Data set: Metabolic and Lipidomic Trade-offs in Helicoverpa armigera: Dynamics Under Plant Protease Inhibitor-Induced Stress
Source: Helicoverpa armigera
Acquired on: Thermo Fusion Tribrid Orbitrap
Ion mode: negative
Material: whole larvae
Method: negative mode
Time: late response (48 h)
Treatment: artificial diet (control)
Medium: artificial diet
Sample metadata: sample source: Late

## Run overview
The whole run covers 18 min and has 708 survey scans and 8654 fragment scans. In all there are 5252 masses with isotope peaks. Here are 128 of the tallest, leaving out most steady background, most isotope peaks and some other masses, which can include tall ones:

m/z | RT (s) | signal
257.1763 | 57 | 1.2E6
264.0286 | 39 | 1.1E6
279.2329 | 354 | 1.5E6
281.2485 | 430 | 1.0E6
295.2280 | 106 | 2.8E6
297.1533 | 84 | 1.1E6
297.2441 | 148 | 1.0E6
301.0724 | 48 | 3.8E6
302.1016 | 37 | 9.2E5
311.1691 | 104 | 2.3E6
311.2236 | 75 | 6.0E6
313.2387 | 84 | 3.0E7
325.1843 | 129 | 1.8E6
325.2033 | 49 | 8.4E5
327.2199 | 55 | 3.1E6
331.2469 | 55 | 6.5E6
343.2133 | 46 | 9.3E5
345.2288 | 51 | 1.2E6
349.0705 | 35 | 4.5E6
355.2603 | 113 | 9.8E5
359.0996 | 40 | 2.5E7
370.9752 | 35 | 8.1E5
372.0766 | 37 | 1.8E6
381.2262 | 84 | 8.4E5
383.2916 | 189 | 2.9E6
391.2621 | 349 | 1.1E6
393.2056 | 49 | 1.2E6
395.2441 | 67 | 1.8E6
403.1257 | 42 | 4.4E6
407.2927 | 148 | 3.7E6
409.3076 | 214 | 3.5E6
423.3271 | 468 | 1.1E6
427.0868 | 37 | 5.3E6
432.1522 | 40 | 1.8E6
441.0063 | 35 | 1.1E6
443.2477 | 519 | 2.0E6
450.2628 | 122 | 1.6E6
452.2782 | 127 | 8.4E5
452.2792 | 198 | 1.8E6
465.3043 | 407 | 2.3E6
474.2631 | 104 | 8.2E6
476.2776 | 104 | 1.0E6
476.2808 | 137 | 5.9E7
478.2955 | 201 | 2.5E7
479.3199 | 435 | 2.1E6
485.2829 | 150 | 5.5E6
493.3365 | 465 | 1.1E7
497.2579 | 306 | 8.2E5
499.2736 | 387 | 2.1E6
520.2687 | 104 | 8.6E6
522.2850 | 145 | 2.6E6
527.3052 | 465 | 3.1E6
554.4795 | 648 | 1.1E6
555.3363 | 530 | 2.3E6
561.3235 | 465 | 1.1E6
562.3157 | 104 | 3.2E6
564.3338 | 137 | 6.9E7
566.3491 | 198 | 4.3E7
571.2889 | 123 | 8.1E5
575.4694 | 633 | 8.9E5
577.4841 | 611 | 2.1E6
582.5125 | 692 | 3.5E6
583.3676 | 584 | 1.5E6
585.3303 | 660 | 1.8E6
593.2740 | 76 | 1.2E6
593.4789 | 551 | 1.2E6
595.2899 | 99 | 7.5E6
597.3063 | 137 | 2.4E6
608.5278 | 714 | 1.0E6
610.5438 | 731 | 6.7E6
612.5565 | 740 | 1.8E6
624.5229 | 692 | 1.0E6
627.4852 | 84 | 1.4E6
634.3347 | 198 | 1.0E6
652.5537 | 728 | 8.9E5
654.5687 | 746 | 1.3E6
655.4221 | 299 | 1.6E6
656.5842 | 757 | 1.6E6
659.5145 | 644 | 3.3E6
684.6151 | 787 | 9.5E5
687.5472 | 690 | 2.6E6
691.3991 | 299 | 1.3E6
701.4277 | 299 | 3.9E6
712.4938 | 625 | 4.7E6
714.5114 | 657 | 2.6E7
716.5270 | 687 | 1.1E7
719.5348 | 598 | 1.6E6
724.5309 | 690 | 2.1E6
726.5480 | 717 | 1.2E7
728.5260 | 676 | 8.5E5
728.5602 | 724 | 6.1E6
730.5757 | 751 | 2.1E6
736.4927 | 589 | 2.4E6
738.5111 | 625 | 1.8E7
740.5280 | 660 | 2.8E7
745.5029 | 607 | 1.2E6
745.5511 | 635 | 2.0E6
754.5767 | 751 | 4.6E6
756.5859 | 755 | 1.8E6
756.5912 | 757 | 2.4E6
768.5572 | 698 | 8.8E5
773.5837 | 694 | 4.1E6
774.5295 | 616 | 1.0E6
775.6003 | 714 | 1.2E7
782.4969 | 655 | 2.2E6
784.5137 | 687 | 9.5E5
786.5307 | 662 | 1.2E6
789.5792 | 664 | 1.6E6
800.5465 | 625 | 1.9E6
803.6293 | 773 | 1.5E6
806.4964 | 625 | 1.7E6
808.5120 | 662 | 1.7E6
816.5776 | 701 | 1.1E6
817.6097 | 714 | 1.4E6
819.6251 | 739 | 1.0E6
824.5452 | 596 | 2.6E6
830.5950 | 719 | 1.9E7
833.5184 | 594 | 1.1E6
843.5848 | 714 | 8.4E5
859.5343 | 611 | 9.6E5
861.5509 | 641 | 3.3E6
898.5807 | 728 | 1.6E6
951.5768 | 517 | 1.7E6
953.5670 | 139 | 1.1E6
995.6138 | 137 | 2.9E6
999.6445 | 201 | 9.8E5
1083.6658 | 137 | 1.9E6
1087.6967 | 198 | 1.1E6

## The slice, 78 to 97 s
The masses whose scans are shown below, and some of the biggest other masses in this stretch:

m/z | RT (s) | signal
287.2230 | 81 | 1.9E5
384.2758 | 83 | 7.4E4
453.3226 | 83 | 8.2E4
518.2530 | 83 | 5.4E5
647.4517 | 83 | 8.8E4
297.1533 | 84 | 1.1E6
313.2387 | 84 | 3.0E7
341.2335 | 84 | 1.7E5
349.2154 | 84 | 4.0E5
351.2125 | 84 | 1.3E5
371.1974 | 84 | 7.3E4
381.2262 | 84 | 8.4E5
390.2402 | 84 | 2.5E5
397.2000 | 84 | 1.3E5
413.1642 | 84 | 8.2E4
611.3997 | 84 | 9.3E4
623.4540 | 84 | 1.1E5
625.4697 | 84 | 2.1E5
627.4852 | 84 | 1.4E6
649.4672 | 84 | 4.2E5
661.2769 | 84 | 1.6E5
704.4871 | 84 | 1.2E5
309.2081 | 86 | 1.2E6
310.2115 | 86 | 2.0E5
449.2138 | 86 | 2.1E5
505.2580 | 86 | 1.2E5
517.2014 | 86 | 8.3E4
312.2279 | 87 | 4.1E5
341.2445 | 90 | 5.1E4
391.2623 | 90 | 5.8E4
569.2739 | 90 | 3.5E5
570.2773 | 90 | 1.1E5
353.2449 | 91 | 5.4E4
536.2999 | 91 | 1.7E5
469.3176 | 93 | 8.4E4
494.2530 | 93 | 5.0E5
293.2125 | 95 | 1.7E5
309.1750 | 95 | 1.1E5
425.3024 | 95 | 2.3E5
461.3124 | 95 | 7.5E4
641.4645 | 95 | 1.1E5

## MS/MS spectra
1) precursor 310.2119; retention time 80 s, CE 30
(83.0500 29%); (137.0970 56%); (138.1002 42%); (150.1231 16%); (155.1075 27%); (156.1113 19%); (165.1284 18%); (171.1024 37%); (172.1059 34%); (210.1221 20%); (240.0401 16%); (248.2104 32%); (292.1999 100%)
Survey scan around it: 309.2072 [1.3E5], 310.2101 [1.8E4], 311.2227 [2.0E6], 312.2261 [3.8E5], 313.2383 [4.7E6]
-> Best ion formula, uncertain: C18H29O4-. What was isolated is the M+1 isotope of that ion.

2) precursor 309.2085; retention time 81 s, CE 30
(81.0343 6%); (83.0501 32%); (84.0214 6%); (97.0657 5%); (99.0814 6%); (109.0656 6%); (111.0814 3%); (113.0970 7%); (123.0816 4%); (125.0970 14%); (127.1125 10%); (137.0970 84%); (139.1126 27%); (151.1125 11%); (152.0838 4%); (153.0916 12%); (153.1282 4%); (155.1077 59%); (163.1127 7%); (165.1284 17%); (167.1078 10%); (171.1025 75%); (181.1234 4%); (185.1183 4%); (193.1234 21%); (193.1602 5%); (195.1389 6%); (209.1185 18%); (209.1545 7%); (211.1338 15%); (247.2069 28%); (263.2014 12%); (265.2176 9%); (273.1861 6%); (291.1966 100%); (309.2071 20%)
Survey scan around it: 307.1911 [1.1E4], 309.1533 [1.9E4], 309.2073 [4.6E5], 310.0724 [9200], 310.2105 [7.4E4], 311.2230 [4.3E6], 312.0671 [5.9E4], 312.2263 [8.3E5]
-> Ion formula C18H29O4-; adduct and structure open.
Assigned peaks: 81.0343 C5H5O-; 83.0501 C5H7O-; 97.0657 C6H9O-; 99.0814 C6H11O-; 109.0656 C7H9O-; 113.0970 C7H13O-; 125.0970 C8H13O-; 127.1125 C8H15O-; 137.0970 C9H13O-; 139.1126 C9H15O-; 151.1125 C10H15O-; 153.0916 C9H13O2-; 153.1282 C10H17O-; 155.1077 C9H15O2-; 163.1127 C11H15O-; 165.1284 C11H17O-; 167.1078 C10H15O2-; 171.1025 C9H15O3-; 181.1234 C11H17O2-; 185.1183 C10H17O3-; 193.1234 C12H17O2-; 193.1602 C13H21O-; 195.1389 C12H19O2-; 209.1185 C12H17O3-; 209.1545 C13H21O2-; 211.1338 C12H19O3-; 247.2069 C17H27O-; 263.2014 C17H27O2-; 265.2176 C17H29O2-; 273.1861 C18H25O2-; 291.1966 C18H27O3-; 309.2071 C18H29O4- precursor

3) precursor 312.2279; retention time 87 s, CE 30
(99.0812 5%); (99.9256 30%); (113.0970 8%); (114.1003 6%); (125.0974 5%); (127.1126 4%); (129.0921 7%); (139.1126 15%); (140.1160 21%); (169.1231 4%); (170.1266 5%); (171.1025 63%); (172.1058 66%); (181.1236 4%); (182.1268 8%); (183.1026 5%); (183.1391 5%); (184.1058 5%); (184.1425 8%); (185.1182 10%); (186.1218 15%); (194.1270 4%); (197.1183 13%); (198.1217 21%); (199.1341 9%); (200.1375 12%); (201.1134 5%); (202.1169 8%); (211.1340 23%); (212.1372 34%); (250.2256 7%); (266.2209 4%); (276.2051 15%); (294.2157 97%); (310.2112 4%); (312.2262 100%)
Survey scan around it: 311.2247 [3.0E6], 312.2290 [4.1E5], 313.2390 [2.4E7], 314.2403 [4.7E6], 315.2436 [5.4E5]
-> Best ion formula, uncertain: C18H31O4-. What was isolated is the M+1 isotope of that ion.

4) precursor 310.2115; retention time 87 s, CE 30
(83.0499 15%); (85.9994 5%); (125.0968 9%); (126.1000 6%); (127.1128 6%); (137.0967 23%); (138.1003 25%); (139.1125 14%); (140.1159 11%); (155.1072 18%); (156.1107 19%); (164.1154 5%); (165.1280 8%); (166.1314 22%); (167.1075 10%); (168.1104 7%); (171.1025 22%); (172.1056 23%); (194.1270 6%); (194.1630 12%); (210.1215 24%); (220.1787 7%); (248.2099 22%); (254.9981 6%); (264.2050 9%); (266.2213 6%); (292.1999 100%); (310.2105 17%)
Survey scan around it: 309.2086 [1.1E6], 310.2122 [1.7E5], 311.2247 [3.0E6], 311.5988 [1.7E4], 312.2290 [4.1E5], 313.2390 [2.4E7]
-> Ion formula C18H29O4-; adduct and structure open. What was isolated is the M+1 isotope of that ion.

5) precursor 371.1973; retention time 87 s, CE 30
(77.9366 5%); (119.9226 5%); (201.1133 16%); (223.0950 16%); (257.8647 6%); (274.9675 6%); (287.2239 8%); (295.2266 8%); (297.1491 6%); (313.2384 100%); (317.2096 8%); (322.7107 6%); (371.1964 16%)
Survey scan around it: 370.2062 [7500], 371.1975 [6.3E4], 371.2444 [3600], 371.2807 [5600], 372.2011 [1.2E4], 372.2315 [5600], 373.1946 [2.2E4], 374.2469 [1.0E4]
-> Best ion formula, uncertain: C18H33ClNaO4-. Another ion of the same compound would help confirm this.
Assigned peaks: 201.1133 C10H17O4-; 223.0950 C10H16NaO4-; 287.2239 C16H31O4-; 313.2384 C18H33O4-; 371.1964 C18H33ClNaO4- precursor

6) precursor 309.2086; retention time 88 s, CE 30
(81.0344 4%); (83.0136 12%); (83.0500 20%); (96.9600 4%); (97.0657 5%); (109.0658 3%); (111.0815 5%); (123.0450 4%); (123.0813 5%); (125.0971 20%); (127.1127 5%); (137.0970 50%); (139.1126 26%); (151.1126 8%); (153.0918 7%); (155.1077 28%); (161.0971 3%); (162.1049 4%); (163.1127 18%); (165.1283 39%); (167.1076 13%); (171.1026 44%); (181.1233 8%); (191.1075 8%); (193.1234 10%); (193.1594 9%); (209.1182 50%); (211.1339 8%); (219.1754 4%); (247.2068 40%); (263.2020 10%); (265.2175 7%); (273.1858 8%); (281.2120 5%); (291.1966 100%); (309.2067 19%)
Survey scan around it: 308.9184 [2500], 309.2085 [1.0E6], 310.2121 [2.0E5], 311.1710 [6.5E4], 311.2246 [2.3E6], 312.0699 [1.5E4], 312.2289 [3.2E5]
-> Ion formula C18H29O4-; adduct and structure open.
Assigned peaks: 81.0344 C5H5O-; 83.0136 C4H3O2-; 83.0500 C5H7O-; 97.0657 C6H9O-; 111.0815 C7H11O-; 123.0450 C7H7O2-; 123.0813 C8H11O-; 125.0971 C8H13O-; 127.1127 C8H15O-; 137.0970 C9H13O-; 139.1126 C9H15O-; 151.1126 C10H15O-; 153.0918 C9H13O2-; 155.1077 C9H15O2-; 163.1127 C11H15O-; 165.1283 C11H17O-; 167.1076 C10H15O2-; 171.1026 C9H15O3-; 181.1233 C11H17O2-; 191.1075 C12H15O2-; 193.1234 C12H17O2-; 193.1594 C13H21O-; 209.1182 C12H17O3-; 211.1339 C12H19O3-; 219.1754 C15H23O-; 247.2068 C17H27O-; 263.2020 C17H27O2-; 265.2175 C17H29O2-; 273.1858 C18H25O2-; 281.2120 C17H29O3-; 291.1966 C18H27O3-; 309.2067 C18H29O4- precursor

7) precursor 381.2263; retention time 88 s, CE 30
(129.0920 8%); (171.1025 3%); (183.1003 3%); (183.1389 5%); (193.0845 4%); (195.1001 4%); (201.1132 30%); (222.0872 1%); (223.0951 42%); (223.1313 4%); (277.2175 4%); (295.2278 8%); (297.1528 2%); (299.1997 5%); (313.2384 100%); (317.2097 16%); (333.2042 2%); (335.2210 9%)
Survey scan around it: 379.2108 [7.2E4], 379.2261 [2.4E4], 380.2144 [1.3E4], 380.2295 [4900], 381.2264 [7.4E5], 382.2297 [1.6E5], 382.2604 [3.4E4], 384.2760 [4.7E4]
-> Ion formula C19H34NaO6-; adduct and structure open. Likely class: Fatty Acyls. Another ion of the same compound would help confirm this.
Assigned peaks: 129.0920 C7H13O2-; 183.1389 C11H19O2-; 201.1132 C10H17O4-; 223.0951 C10H16NaO4-; 277.2175 C18H29O2-; 295.2278 C18H31O3-; 313.2384 C18H33O4-; 317.2097 C18H30NaO3-; 335.2210 C18H32NaO4-

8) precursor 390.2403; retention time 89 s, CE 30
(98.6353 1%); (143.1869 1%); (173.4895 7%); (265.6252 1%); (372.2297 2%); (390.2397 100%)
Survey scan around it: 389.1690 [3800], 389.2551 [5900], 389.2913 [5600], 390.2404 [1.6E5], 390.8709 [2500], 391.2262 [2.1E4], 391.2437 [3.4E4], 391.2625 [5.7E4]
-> Best ion formula, uncertain: C21H32N3O4-. A better scan would help confirm this.

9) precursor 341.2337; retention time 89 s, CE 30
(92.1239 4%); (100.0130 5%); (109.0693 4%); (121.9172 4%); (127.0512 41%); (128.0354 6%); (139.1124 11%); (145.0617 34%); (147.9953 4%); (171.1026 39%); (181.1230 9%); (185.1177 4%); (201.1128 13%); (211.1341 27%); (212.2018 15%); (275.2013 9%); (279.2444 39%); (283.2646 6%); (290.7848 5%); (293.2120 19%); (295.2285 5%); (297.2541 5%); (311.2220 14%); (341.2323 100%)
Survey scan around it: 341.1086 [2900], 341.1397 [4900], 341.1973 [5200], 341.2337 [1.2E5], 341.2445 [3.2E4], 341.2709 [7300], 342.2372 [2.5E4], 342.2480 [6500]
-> Best ion formula, uncertain: C19H33O5-.

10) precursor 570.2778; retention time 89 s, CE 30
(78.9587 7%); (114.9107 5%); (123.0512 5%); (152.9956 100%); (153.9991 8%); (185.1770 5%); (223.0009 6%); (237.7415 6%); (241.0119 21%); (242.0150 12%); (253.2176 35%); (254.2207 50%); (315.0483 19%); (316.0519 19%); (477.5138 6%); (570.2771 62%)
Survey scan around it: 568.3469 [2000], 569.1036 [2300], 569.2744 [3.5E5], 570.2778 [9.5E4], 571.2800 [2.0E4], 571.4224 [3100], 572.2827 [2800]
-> Likely the lipid LPI 16:1 (C25H47O12P, [M-H]-). What was isolated is the M+1 isotope of that ion.

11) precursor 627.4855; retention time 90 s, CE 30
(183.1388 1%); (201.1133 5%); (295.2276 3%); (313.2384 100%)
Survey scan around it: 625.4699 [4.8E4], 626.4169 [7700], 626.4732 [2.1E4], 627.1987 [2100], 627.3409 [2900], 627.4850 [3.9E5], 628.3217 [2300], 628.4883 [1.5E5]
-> Ion formula C36H67O8-; adduct and structure open.
Assigned peaks: 201.1133 C10H17O4-; 313.2384 C18H33O4-

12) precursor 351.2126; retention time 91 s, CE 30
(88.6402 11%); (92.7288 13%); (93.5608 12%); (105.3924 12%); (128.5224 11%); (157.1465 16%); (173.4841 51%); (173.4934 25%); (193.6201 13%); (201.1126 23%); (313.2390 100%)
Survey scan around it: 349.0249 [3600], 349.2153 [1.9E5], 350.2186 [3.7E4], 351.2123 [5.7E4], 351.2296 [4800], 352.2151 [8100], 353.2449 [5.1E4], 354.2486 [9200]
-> Best ion formula, uncertain: C18H34ClO4-. What was isolated is the M+2 isotope of that ion.

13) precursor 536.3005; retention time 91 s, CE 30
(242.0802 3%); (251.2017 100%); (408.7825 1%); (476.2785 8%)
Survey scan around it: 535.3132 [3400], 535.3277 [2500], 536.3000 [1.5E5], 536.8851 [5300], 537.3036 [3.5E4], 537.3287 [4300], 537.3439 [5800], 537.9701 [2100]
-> Ion formula C25H47NO9P-; adduct and structure open. Likely class: Glycerophospholipids.
Assigned peaks: 251.2017 C16H27O2-; 476.2785 C23H43NO7P-

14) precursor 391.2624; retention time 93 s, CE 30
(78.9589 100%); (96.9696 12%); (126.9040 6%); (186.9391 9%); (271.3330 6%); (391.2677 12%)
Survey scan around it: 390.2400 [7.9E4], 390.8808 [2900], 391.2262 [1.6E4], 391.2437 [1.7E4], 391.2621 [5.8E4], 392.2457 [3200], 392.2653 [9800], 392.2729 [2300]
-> C20H40O5P-; most likely C20H41O5P as [M-H]-. No structure assigned.
Assigned peaks: 78.9589 O3P-; 96.9696 H2O4P-

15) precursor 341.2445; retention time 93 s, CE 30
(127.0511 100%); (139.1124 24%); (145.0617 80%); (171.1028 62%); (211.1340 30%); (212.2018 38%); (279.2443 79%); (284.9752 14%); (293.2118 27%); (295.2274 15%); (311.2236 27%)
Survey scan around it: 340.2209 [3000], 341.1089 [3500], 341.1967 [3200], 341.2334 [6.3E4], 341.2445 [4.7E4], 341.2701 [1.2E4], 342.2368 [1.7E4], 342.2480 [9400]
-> C18H33N2O4-; most likely C18H34N2O4 as [M-H]-. No structure assigned. Likely class: Carboxylic acids and derivatives.
Assigned peaks: 127.0511 C5H7N2O2-; 139.1124 C9H15O-; 145.0617 C5H9N2O3-; 171.1028 C9H15O3-; 211.1340 C12H19O3-; 212.2018 C13H26NO-; 279.2443 C17H31N2O-
Chance of each structure for C18H34N2O4 [M-H]-: 5-amino-5-oxo-2-(tridecanoylamino)pentanoic acid, CCCCCCCCCCCCC(=O)NC(CCC(N)=O)C(=O)O (in silico): 0.15; other: 0.85

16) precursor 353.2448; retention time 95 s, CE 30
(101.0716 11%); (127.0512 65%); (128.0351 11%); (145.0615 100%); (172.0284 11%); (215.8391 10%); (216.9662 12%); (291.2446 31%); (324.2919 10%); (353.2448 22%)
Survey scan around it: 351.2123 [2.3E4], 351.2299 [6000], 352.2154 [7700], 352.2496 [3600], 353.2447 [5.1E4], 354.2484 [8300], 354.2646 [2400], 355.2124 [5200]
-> A weak lead: FA 14:1 amide of glutamine, C19H34N2O4, [M-H]-.
Assigned peaks: 101.0716 C4H9N2O-; 127.0512 C5H7N2O2-; 128.0351 C5H6NO3-; 145.0615 C5H9N2O3-; 291.2446 C18H31N2O-; 353.2448 C19H33N2O4- precursor

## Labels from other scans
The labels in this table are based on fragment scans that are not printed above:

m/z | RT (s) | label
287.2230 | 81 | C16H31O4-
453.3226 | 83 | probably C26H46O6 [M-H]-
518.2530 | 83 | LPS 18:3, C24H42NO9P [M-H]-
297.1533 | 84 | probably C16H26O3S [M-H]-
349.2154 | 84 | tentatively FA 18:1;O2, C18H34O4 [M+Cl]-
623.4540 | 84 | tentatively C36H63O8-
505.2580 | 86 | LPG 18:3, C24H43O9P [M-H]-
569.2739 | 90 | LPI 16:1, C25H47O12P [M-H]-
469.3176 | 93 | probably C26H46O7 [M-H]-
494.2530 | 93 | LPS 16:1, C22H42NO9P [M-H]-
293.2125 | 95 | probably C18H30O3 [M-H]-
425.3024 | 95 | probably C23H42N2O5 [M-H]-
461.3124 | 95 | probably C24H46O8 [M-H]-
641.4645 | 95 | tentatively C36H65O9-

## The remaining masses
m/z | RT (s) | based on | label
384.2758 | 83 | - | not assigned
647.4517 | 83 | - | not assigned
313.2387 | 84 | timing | probably [M-H]- of the molecule that gives 349.2154 (tentatively FA 18:1;O2)
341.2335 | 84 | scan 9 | tentatively C19H33O5-
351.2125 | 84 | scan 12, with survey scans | probably an isotope peak of 349.2154
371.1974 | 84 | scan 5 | tentatively C18H33ClNaO4-
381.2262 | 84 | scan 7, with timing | probably [M-H+HCOONa]- of the molecule that gives 349.2154 (tentatively FA 18:1;O2)
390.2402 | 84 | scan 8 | tentatively C21H32N3O4-
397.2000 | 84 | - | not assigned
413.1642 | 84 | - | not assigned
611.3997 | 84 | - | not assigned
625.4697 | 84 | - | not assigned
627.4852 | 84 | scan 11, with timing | probably [2M-H]- of the molecule that gives 349.2154 (tentatively FA 18:1;O2)
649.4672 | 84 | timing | probably [2M+Na-2H]- of the molecule that gives 349.2154 (tentatively FA 18:1;O2)
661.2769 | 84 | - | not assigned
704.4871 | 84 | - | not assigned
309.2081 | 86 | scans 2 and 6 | C18H29O4-
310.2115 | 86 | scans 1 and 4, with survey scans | probably an isotope peak of 309.2081
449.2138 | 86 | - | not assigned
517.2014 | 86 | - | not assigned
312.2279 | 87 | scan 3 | perhaps an isotope peak of C18H31O4-
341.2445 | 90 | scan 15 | probably C18H34N2O4 [M-H]-
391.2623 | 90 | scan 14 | probably C20H41O5P [M-H]-
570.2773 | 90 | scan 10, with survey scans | probably an isotope peak of 569.2739
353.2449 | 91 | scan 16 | tentatively FA 14:1 amide of glutamine, C19H34N2O4 [M-H]-
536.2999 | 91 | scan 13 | C25H47NO9P-
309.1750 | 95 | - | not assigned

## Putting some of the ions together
- At 84 s, 5 masses probably come from one molecule, tentatively FA 18:1;O2 (C18H34O4): 349.2154 [M+Cl]-, 313.2387 [M-H]-, 381.2262 [M-H+HCOONa]-, 627.4852 [2M-H]- and 649.4672 [2M+Na-2H]-.